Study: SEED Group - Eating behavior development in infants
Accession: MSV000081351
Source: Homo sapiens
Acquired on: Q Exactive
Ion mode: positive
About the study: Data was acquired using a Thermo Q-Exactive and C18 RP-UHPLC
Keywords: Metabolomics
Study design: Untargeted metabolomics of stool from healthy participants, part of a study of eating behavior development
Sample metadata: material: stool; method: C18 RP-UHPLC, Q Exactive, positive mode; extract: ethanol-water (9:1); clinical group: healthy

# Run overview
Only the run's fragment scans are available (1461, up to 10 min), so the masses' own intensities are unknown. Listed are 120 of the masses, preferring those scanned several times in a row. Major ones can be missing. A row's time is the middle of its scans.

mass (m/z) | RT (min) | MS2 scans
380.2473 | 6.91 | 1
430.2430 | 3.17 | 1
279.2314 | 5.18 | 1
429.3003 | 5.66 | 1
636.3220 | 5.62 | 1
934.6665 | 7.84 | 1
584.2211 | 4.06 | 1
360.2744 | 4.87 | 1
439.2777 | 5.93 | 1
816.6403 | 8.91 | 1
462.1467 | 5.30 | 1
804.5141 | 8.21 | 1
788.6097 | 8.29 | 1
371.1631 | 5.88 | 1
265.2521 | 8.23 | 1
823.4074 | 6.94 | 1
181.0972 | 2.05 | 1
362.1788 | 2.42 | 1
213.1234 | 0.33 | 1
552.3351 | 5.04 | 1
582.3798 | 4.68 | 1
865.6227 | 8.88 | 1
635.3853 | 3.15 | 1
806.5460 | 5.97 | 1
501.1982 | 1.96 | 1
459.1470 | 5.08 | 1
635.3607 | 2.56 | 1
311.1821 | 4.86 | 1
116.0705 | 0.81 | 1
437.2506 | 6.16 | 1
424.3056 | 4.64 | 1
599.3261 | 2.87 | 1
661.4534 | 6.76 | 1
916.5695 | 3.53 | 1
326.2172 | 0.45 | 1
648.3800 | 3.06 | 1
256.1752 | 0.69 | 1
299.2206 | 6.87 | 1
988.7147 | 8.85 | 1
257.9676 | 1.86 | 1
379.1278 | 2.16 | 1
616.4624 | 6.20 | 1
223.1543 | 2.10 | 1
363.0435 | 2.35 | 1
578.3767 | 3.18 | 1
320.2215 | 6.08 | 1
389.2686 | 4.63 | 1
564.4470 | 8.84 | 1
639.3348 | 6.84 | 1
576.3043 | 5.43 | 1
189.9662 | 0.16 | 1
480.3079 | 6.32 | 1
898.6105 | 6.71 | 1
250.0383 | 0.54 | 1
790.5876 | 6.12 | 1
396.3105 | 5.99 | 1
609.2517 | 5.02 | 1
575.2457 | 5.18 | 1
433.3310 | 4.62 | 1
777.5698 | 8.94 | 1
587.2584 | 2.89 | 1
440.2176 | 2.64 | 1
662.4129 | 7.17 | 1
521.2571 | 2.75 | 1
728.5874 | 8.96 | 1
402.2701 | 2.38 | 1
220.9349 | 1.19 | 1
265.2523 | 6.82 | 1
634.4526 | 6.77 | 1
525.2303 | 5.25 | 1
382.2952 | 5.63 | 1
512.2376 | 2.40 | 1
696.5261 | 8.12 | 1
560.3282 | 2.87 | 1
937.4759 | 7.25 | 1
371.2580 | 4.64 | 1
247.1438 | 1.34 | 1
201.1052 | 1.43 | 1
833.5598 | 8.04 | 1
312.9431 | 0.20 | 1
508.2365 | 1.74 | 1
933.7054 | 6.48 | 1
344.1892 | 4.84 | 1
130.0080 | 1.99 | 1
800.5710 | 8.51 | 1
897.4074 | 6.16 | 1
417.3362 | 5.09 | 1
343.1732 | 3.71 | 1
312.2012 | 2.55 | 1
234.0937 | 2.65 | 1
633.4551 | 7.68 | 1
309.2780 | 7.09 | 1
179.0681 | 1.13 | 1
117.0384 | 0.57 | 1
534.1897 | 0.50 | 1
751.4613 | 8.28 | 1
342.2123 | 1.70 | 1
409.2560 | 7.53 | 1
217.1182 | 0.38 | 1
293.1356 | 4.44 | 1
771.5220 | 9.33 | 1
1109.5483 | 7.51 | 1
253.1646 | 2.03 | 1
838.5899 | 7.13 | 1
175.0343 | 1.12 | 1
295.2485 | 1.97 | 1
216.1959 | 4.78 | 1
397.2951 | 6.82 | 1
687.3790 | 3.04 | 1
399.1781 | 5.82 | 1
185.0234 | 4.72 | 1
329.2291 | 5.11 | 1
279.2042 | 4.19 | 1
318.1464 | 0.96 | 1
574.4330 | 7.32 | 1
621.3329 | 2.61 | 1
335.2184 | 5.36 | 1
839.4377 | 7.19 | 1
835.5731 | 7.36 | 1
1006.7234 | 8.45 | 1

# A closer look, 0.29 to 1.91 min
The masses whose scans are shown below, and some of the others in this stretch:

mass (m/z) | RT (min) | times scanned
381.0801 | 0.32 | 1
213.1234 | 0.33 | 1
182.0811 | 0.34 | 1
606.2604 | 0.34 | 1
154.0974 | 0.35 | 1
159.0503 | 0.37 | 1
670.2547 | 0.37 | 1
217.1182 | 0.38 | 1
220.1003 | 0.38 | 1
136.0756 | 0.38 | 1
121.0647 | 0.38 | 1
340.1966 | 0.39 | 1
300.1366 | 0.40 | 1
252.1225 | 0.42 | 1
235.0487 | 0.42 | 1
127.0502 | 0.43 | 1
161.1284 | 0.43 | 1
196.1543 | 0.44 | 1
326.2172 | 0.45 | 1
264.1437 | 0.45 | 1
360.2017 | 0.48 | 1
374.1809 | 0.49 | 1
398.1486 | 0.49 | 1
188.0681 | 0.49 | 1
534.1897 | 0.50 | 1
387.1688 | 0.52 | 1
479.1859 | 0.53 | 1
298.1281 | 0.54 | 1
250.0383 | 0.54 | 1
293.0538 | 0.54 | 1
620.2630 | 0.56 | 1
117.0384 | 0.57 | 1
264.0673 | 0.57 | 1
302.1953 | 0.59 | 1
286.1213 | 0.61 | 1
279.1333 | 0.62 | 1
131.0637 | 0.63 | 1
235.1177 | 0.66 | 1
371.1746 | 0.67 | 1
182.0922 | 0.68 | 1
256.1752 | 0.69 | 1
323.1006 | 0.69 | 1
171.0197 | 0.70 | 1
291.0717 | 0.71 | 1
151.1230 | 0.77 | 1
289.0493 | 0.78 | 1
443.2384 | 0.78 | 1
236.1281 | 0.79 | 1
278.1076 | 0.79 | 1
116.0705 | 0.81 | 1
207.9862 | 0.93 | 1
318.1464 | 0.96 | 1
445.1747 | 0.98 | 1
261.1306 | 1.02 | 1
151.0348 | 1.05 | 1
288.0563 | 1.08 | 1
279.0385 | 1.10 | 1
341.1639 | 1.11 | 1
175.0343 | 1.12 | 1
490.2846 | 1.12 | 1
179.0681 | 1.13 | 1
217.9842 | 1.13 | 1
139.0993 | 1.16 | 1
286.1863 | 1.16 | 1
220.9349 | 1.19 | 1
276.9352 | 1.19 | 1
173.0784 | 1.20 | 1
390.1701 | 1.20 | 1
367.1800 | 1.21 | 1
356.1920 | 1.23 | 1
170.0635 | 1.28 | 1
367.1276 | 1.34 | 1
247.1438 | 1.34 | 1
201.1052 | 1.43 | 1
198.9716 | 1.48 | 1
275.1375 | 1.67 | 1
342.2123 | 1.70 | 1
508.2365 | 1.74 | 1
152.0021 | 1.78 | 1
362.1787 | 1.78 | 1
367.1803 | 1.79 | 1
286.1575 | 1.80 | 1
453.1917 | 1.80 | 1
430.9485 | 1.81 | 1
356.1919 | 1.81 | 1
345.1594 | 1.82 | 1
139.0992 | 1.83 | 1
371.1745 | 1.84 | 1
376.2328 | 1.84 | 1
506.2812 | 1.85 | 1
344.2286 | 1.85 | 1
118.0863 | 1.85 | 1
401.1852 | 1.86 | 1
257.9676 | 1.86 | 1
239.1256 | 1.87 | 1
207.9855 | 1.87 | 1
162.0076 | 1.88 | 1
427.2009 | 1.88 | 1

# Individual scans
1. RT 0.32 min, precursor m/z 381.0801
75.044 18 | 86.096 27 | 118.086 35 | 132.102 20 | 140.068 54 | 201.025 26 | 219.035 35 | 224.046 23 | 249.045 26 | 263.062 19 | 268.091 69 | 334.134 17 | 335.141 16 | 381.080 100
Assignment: Low-mass fragments fit 132.102 C6H14NO2+, 118.086 C5H12NO2+, 86.096 C5H12N+, 75.044 C3H7O2+. Commonly read as 86.096 (leucine or isoleucine immonium), though other structures fit.

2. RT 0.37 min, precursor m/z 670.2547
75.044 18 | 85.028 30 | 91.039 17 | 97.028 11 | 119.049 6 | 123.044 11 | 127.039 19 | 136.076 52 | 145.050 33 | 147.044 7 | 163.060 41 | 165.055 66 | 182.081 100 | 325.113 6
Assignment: Composition C27H44NO18+; not identified further. (p = 0.92).
Peak assignments:
75.044 C3H7O2+
85.028 C4H5O2+
91.039 C3H7O3+
97.028 C5H5O2+
119.049 C8H7O+
123.044 C7H7O2+
127.039 C6H7O3+
136.076 C8H10NO+
145.050 C6H9O4+
147.044 C9H7O2+
163.060 C6H11O5+
165.055 C9H9O3+
182.081 C9H12NO3+
325.113 C12H21O10+

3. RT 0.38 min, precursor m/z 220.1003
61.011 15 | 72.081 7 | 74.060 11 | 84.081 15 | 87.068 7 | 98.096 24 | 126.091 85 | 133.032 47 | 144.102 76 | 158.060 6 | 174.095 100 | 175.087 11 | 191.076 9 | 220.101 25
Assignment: C9H18NO3S+; most likely C9H17NO3S as [M+H]+. No structure assigned. (p = 0.95). Class: Carboxylic acids and derivatives.
Peak assignments:
61.011 C2H5S+
72.081 C4H10N+
74.060 C3H8NO+
84.081 C5H10N+
98.096 C6H12N+
126.091 C7H12NO+ (C2H6O2S lost)
133.032 C5H9O2S+ (C4H9NO lost)
144.102 C7H14NO2+ (C2H4OS lost)
174.095 C8H16NOS+ (CH2O2 lost)
220.101 C9H18NO3S+ (precursor)
Ranked candidates for C9H17NO3S [M+H]+:
10% CSCCC(NC(C)C(C)=O)C(=O)O (in silico)
3% 2-(2-methylpropanoylamino)-4-methylsulfanylbutanoic acid, CSCCC(NC(=O)C(C)C)C(=O)O (in silico)
87% other

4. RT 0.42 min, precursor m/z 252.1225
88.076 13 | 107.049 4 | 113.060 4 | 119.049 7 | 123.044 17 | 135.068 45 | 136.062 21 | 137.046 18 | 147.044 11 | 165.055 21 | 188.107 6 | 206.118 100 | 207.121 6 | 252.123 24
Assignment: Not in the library, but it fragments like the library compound (O=C(O)C1CCCN1C(Cc1ccc(O)cc1)C(=O)O) offset by -27.9949 = -CO. So [M+H]+ of C13H17NO4. The formula is firmer than the structure.
Peak assignments:
88.076 C4H10NO+
119.049 C8H7O+
123.044 C7H7O2+
147.044 C9H7O2+
165.055 C9H9O3+ (C4H9NO lost)
188.107 C12H14NO+ (CH2O2 + H2O lost)
206.118 C12H16NO2+ (CH2O2 lost)
252.123 C13H18NO4+ (precursor)

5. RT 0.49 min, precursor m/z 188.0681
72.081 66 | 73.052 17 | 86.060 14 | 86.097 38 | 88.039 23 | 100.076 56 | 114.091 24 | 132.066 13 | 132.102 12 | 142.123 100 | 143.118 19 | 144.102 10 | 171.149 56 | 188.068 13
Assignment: Tentative composition C9H11NNaO2+. Possibly formed in the source.

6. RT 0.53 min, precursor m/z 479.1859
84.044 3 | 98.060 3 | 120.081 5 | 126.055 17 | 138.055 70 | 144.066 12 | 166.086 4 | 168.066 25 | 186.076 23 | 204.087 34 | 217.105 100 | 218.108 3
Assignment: Composition C19H31N2O12+; not identified further. (p = 1.00).
Peak assignments:
120.081 C8H10N+
126.055 C6H8NO2+
138.055 C7H8NO2+
144.066 C6H10NO3+
166.086 C9H12NO2+
168.066 C8H10NO3+
186.076 C8H12NO4+
204.087 C8H14NO5+

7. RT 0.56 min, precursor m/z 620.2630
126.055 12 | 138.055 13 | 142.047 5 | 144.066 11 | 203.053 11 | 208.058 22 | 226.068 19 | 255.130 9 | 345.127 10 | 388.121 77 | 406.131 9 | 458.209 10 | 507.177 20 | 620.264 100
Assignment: C24H43N3NaO14+; most likely C24H43N3O14 as [M+Na]+. No structure assigned. (p = 0.92). Class: Organooxygen compounds. This ion alone may not settle the call.
Peak assignments:
126.055 C6H8NO2+
138.055 C7H8NO2+
142.047 C4H9NNaO3+
144.066 C6H10NO3+
203.053 C6H12NaO6+
208.058 C8H11NNaO4+
226.068 C8H13NNaO5+
345.127 C12H22N2NaO8+
458.209 C18H33N3NaO9+
507.177 C18H32N2NaO13+
620.264 C24H43N3NaO14+ (precursor)

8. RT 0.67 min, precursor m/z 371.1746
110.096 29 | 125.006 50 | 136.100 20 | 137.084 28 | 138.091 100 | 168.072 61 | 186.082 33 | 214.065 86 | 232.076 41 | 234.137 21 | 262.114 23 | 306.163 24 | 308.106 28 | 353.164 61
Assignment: C16H27N4O4S+; most likely C16H26N4O4S as [M+H]+. No structure assigned. (p = 0.82). Class: Organonitrogen compounds. A better scan would help confirm this.
Peak assignments:
110.096 C7H12N+
125.006 C6H5OS+
136.100 C8H12N2+•
137.084 C8H11NO+•
138.091 C8H12NO+
168.072 C8H12N2S+•
214.065 C8H12N3O2S+
232.076 C8H14N3O3S+
234.137 C13H18N2O2+•
262.114 C14H18N2OS+•
308.106 C14H18N3O3S+
353.164 C16H25N4O3S+ (H2O lost)

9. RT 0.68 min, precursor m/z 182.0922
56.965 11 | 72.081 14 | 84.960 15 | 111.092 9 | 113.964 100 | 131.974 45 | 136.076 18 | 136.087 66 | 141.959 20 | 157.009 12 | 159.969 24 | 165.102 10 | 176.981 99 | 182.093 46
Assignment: Tentative composition C8H12N3O2+. Some main peaks are unassigned, so the spectrum may be mixed.

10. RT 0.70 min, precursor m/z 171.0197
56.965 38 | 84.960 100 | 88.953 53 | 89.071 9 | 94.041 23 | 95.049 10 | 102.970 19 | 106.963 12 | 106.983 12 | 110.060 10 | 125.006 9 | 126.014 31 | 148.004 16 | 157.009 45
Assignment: Low-mass fragments fit 95.049 C6H7O+.

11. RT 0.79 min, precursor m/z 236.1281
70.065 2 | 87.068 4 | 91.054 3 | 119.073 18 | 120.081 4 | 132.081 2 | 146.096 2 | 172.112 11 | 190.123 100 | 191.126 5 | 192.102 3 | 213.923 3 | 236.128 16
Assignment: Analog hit: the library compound | O=C(O)C(Cc1ccccc1)NCC(O)C(O)CO | [M+H]+ | delta -34.0055 | -H2O2. Likely C13H17NO3, observed as [M+H]+. Treat the relationship as a lead only.
Peak assignments:
70.065 C4H8N+
120.081 C8H10N+
132.081 C9H10N+
146.096 C10H12N+ (C3H6O3 lost)
172.112 C12H14N+ (CH2O2 + H2O lost)
190.123 C12H16NO+ (CH2O2 lost)
192.102 C11H14NO2+ (C2H4O lost)
236.128 C13H18NO3+ (precursor)

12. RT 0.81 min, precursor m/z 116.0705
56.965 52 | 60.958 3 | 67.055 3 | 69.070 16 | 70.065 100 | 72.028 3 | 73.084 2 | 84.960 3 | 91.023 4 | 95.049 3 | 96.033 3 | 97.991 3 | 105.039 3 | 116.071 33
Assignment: Composition C5H10NO2+; not identified further. Possibly formed in the source. (p = 0.97).
Peak assignments:
70.065 C4H8N+ (CH2O2 lost)
116.071 C5H10NO2+ (precursor)

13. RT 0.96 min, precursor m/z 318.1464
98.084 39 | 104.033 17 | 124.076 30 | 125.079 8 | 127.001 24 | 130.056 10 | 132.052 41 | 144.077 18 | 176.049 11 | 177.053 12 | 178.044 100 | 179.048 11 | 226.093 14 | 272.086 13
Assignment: Low-mass fragments fit 144.077 C5H10N3O2+, 124.076 C7H10NO+.

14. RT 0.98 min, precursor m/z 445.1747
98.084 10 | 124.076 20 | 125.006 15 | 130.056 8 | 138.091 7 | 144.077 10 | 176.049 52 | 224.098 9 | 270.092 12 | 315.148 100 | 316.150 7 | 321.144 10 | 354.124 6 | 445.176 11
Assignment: Low-mass fragments fit 144.077 C5H10N3O2+, 138.091 C8H12NO+, 124.076 C7H10NO+. Ranked ion formulas (unconfirmed): C18H29N4O7S+, score 0.10.

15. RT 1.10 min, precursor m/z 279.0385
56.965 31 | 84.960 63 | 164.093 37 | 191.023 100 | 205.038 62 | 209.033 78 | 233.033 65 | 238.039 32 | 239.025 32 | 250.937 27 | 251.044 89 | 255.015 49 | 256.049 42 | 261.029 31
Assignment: Precursor loses H2O to 261.029, CO to 251.044, CH2O2 to 233.033, C2H2O3 to 205.038.

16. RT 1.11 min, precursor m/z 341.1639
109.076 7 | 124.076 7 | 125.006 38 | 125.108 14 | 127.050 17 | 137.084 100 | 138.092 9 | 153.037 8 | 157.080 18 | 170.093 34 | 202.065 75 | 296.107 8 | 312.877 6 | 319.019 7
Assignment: Tentatively C=CCNC(=C[N+](=O)[O-])NCCSCc1ccc(CN(C)C)o1 or a related isomer (C15H24N4O3S, [M+H]+). (p = 0.50).
Peak assignments:
109.076 C6H9N2+
124.076 C7H10NO+
125.006 C6H5OS+
125.108 C7H13N2+
127.050 C5H7N2O2+
137.084 C8H11NO+•
138.092 C8H12NO+
153.037 C8H9OS+
157.080 C7H13N2S+
170.093 C7H12N3O2+
202.065 C7H12N3O2S+
296.107 C13H18N3O3S+ (C2H7N lost)

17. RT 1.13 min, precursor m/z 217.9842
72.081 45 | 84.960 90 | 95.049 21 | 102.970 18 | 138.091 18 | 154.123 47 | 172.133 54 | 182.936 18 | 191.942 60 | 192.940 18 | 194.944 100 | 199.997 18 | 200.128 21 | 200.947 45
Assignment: No annotation.

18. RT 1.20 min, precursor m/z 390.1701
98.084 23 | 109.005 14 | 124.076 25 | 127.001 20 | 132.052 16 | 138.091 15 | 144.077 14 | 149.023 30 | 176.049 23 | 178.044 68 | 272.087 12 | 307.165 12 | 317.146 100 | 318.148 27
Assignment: Low-mass fragments fit 144.077 C5H10N3O2+, 138.091 C8H12NO+, 124.076 C7H10NO+.

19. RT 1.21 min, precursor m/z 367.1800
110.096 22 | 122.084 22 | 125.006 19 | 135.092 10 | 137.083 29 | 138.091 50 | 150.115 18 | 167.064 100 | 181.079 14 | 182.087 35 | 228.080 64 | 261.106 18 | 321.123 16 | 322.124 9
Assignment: Low-mass fragments fit 138.091 C8H12NO+, 135.092 C8H11N2+, 110.096 C7H12N+. Ranked ion formulas (unconfirmed): C17H27N4O3S+, score 0.12.

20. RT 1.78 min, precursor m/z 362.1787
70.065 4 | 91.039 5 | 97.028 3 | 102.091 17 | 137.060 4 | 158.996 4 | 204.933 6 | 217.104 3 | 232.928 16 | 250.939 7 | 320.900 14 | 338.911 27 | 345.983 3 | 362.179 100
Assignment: Tentative composition C16H28NO8+. A better scan would help confirm this.

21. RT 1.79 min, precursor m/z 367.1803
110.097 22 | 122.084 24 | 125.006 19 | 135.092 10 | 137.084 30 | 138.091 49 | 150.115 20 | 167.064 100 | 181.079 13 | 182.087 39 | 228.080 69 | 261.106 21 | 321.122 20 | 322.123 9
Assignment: Low-mass fragments fit 138.091 C8H12NO+, 135.092 C8H11N2+, 110.097 C7H12N+.

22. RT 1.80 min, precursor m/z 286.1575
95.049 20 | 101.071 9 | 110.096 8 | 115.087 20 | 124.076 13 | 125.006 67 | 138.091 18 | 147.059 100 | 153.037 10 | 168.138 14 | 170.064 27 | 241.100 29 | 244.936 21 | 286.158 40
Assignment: C13H24N3O2S+; most likely C13H23N3O2S as [M+H]+. No structure assigned. (p = 0.93).
Peak assignments:
95.049 C6H7O+
101.071 C4H9N2O+
110.096 C7H12N+
115.087 C5H11N2O+
124.076 C7H10NO+
125.006 C6H5OS+
138.091 C8H12NO+
147.059 C5H11N2OS+
153.037 C8H9OS+
168.138 C10H18NO+
170.064 C8H12NOS+
241.100 C11H17N2O2S+ (C2H7N lost)
286.158 C13H24N3O2S+ (precursor)
Ranked candidates for C13H23N3O2S [M+H]+:
8% CNC(C=O)NCCSCc1ccc(CN(C)C)o1
6% CN(C)Cc1ccc(CSCCNC(=O)N(C)C)o1 (in silico)
86% other

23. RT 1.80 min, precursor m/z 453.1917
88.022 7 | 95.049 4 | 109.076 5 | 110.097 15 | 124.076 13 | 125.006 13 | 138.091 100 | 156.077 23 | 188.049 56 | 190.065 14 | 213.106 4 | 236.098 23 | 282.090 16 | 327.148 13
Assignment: Low-mass fragments fit 156.077 C6H10N3O2+, 138.091 C8H12NO+, 124.076 C7H10NO+, 110.097 C7H12N+. Ranked ion formulas (unconfirmed): C19H29N6O5S+, score 0.14.

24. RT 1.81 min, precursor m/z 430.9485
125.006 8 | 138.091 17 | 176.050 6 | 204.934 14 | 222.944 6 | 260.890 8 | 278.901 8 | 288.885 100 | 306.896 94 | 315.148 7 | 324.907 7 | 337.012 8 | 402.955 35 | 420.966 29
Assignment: Likely inorganic or metal-containing ion. (p = 0.65)

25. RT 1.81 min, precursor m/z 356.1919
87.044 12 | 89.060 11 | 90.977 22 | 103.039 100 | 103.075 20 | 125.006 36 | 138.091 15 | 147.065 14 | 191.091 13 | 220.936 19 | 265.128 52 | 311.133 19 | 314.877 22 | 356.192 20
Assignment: Tentative composition C14H30NO9+. (p = 0.66).
Peak assignments:
87.044 C4H7O2+
89.060 C4H9O2+
103.039 C4H7O3+
103.075 C5H11O2+
147.065 C6H11O4+
191.091 C8H15O5+
265.128 C11H21O7+ (C3H9NO2 lost)
311.133 C12H23O9+ (C2H7N lost)
356.192 C14H30NO9+ (precursor)
Ranked candidates for C14H26O9 [M+NH4]+:
41% CCOC(=O)COCCOCCOCCOCCOCC(=O)O
59% other

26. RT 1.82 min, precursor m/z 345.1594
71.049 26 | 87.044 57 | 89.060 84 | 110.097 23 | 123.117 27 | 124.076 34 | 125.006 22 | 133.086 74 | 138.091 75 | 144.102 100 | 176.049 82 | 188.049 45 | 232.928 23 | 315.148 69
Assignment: Tentative composition C14H25N4O4S+. This ion alone may not settle the call. (p = 0.70).
Peak assignments:
71.049 C4H7O+
87.044 C4H7O2+
110.097 C7H12N+
123.117 C9H15+
124.076 C7H10NO+
125.006 C6H5OS+
138.091 C8H12NO+
144.102 C7H14NO2+
315.148 C13H23N4O3S+ (CH2O lost)

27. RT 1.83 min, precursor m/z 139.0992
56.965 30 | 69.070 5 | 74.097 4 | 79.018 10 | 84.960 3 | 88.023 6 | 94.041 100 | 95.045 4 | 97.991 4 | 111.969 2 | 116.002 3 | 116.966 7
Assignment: Precursor loses C2H7N to 94.041.

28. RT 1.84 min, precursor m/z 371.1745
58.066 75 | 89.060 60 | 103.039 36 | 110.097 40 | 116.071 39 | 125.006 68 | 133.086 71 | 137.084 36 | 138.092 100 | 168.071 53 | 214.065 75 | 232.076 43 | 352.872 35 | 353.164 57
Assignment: C16H27N4O4S+; most likely C16H26N4O4S as [M+H]+. No structure assigned. A better scan would help confirm this. (p = 0.84).
Peak assignments:
58.066 C3H8N+
103.039 C4H7O3+
110.097 C7H12N+
116.071 C5H10NO2+
125.006 C6H5OS+
137.084 C8H11NO+•
138.092 C8H12NO+
168.071 C8H12N2S+•
214.065 C8H12N3O2S+
232.076 C8H14N3O3S+
353.164 C16H25N4O3S+ (H2O lost)

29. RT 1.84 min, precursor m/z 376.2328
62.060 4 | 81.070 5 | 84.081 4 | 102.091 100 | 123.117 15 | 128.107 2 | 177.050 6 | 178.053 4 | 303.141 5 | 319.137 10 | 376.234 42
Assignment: Tentative composition C18H34NO7+. (p = 0.58).
Peak assignments:
62.060 C2H8NO+
81.070 C6H9+
102.091 C5H12NO+
123.117 C9H15+
376.234 C18H34NO7+ (precursor)

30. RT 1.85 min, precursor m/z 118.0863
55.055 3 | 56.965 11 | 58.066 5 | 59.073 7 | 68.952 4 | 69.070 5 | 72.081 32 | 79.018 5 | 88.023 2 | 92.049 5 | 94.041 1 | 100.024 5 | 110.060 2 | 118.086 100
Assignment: Composition C5H12NO2+; not identified further. (p = 1.00). Class: Carboxylic acids and derivatives.
Peak assignments:
55.055 C4H7+ (CH5NO2 lost)
58.066 C3H8N+ (C2H4O2 lost)
72.081 C4H10N+ (CH2O2 lost)
118.086 C5H12NO2+ (precursor)

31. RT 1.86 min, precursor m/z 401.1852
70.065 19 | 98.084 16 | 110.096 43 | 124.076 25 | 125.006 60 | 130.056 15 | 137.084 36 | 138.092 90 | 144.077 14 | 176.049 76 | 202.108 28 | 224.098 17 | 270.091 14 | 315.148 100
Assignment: Tentative composition C17H29N4O5S+. This ion alone may not settle the call. (p = 0.58).
Peak assignments:
70.065 C4H8N+
110.096 C7H12N+
124.076 C7H10NO+
125.006 C6H5OS+
137.084 C8H11NO+•
138.092 C8H12NO+
144.077 C5H10N3O2+
202.108 C9H16NO4+
224.098 C11H16N2OS+•
270.091 C11H16N3O3S+
315.148 C13H23N4O3S+ (C4H6O2 lost)

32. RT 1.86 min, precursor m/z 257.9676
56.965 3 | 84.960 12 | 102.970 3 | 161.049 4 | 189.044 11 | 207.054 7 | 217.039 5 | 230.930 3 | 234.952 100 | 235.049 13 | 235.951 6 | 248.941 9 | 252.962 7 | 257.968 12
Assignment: Likely inorganic or metal-containing ion. (p = 0.80)

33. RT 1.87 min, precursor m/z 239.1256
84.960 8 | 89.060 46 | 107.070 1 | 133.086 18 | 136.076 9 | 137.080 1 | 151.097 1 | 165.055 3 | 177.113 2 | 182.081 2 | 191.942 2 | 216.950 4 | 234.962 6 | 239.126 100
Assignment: Tentative composition C11H20NaO4+. A better scan would help confirm this. (p = 0.79).
Peak assignments:
89.060 C4H9O2+
177.113 C8H17O4+ (C3H3Na lost)
239.126 C11H20NaO4+ (precursor)

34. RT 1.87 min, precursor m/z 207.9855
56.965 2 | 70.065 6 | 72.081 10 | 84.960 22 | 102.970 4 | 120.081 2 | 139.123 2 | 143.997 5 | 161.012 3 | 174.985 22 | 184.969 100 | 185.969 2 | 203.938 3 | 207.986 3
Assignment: Likely inorganic or metal-containing ion. (p = 0.80)

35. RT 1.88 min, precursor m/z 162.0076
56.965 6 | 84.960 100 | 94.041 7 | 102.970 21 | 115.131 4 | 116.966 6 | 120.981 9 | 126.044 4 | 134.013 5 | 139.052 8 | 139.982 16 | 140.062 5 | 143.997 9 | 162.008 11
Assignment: Likely metal adduct ion. (p = 0.64)

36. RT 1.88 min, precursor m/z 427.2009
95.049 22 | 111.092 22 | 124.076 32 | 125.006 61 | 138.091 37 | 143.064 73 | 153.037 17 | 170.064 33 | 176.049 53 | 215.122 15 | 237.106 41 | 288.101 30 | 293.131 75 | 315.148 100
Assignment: Low-mass fragments fit 138.091 C8H12NO+, 124.076 C7H10NO+, 111.092 C6H11N2+, 95.049 C6H7O+. Ranked ion formulas (unconfirmed): C19H31N4O5S+, score 0.22.

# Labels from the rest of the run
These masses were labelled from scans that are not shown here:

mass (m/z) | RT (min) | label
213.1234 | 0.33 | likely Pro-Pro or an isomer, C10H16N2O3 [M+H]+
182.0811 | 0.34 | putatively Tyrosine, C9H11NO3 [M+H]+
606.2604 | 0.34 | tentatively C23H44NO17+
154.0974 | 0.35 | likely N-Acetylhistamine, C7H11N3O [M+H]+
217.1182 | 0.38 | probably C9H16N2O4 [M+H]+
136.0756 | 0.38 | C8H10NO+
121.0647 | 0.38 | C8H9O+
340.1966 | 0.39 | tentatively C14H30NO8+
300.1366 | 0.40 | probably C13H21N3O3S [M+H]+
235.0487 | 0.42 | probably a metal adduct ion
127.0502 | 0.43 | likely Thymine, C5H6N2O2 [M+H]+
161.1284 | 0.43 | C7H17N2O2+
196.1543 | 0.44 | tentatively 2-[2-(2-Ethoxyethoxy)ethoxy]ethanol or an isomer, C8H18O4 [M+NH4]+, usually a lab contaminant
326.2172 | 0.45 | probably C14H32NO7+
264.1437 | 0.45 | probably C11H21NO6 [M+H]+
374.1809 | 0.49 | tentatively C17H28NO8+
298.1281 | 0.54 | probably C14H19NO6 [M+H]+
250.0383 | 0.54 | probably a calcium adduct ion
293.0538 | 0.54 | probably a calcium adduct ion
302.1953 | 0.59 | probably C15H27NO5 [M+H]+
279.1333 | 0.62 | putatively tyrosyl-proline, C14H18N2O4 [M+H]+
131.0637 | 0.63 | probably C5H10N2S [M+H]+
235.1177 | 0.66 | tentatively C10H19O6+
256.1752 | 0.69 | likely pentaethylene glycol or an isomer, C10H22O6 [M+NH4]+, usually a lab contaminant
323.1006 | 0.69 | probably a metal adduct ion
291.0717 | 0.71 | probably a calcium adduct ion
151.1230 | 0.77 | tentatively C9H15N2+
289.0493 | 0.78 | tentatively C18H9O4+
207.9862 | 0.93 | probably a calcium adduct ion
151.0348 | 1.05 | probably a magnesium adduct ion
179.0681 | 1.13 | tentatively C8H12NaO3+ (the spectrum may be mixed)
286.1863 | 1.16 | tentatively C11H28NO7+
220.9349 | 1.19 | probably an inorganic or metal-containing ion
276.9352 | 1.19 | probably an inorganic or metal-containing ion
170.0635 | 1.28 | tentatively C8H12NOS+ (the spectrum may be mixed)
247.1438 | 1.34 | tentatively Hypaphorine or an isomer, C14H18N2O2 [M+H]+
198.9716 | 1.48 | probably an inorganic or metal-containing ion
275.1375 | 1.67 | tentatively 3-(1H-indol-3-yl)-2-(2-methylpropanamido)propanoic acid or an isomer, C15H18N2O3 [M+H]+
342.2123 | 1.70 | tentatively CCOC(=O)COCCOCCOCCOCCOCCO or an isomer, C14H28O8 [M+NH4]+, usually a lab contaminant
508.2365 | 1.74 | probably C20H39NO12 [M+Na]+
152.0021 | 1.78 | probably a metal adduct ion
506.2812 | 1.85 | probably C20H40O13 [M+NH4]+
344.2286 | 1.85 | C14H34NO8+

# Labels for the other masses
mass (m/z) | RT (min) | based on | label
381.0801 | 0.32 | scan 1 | unknown
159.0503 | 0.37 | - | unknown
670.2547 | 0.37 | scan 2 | C27H44NO18+
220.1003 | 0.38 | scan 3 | probably C9H17NO3S [M+H]+
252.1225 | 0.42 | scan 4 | probably C13H17NO4 [M+H]+
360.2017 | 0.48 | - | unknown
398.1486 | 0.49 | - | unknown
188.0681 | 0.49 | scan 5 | tentatively C9H11NNaO2+
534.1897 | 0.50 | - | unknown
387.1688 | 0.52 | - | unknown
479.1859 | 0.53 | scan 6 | C19H31N2O12+
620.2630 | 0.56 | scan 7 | probably C24H43N3O14 [M+Na]+
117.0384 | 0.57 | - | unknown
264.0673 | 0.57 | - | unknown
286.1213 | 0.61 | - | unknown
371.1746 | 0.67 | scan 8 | probably C16H26N4O4S [M+H]+
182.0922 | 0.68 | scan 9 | tentatively C8H12N3O2+ (the spectrum may be mixed)
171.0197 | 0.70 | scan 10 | unknown
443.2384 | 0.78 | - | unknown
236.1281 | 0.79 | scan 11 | probably C13H17NO3 [M+H]+
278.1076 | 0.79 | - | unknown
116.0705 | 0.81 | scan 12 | probably C5H10NO2+
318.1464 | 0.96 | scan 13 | unknown
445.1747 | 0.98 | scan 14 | unknown
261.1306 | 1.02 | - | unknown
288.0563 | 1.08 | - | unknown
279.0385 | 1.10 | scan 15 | unknown
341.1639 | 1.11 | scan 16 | tentatively C=CCNC(=C[N+](=O)[O-])NCCSCc1ccc(CN(C)C)o1 or an isomer, C15H24N4O3S [M+H]+
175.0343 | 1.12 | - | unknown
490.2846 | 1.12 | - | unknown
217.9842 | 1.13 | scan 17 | unknown
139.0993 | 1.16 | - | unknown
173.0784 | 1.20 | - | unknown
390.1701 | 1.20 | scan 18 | unknown
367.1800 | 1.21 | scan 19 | unknown
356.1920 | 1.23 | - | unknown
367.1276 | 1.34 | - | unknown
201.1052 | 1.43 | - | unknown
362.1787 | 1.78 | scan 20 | tentatively C16H28NO8+
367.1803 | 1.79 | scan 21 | unknown
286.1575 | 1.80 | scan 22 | probably C13H23N3O2S [M+H]+
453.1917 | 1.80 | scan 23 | unknown
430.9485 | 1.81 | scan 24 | probably an inorganic or metal-containing ion
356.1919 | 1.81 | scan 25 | tentatively C14H30NO9+
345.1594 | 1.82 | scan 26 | tentatively C14H25N4O4S+
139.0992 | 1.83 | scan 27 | unknown
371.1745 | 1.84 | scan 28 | probably C16H26N4O4S [M+H]+
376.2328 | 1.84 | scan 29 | tentatively C18H34NO7+
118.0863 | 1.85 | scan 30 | C5H12NO2+
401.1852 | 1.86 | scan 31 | tentatively C17H29N4O5S+
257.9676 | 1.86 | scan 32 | probably an inorganic or metal-containing ion
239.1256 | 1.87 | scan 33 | tentatively C11H20NaO4+
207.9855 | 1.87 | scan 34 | probably an inorganic or metal-containing ion
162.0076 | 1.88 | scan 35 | probably a metal adduct ion
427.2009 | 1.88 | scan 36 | unknown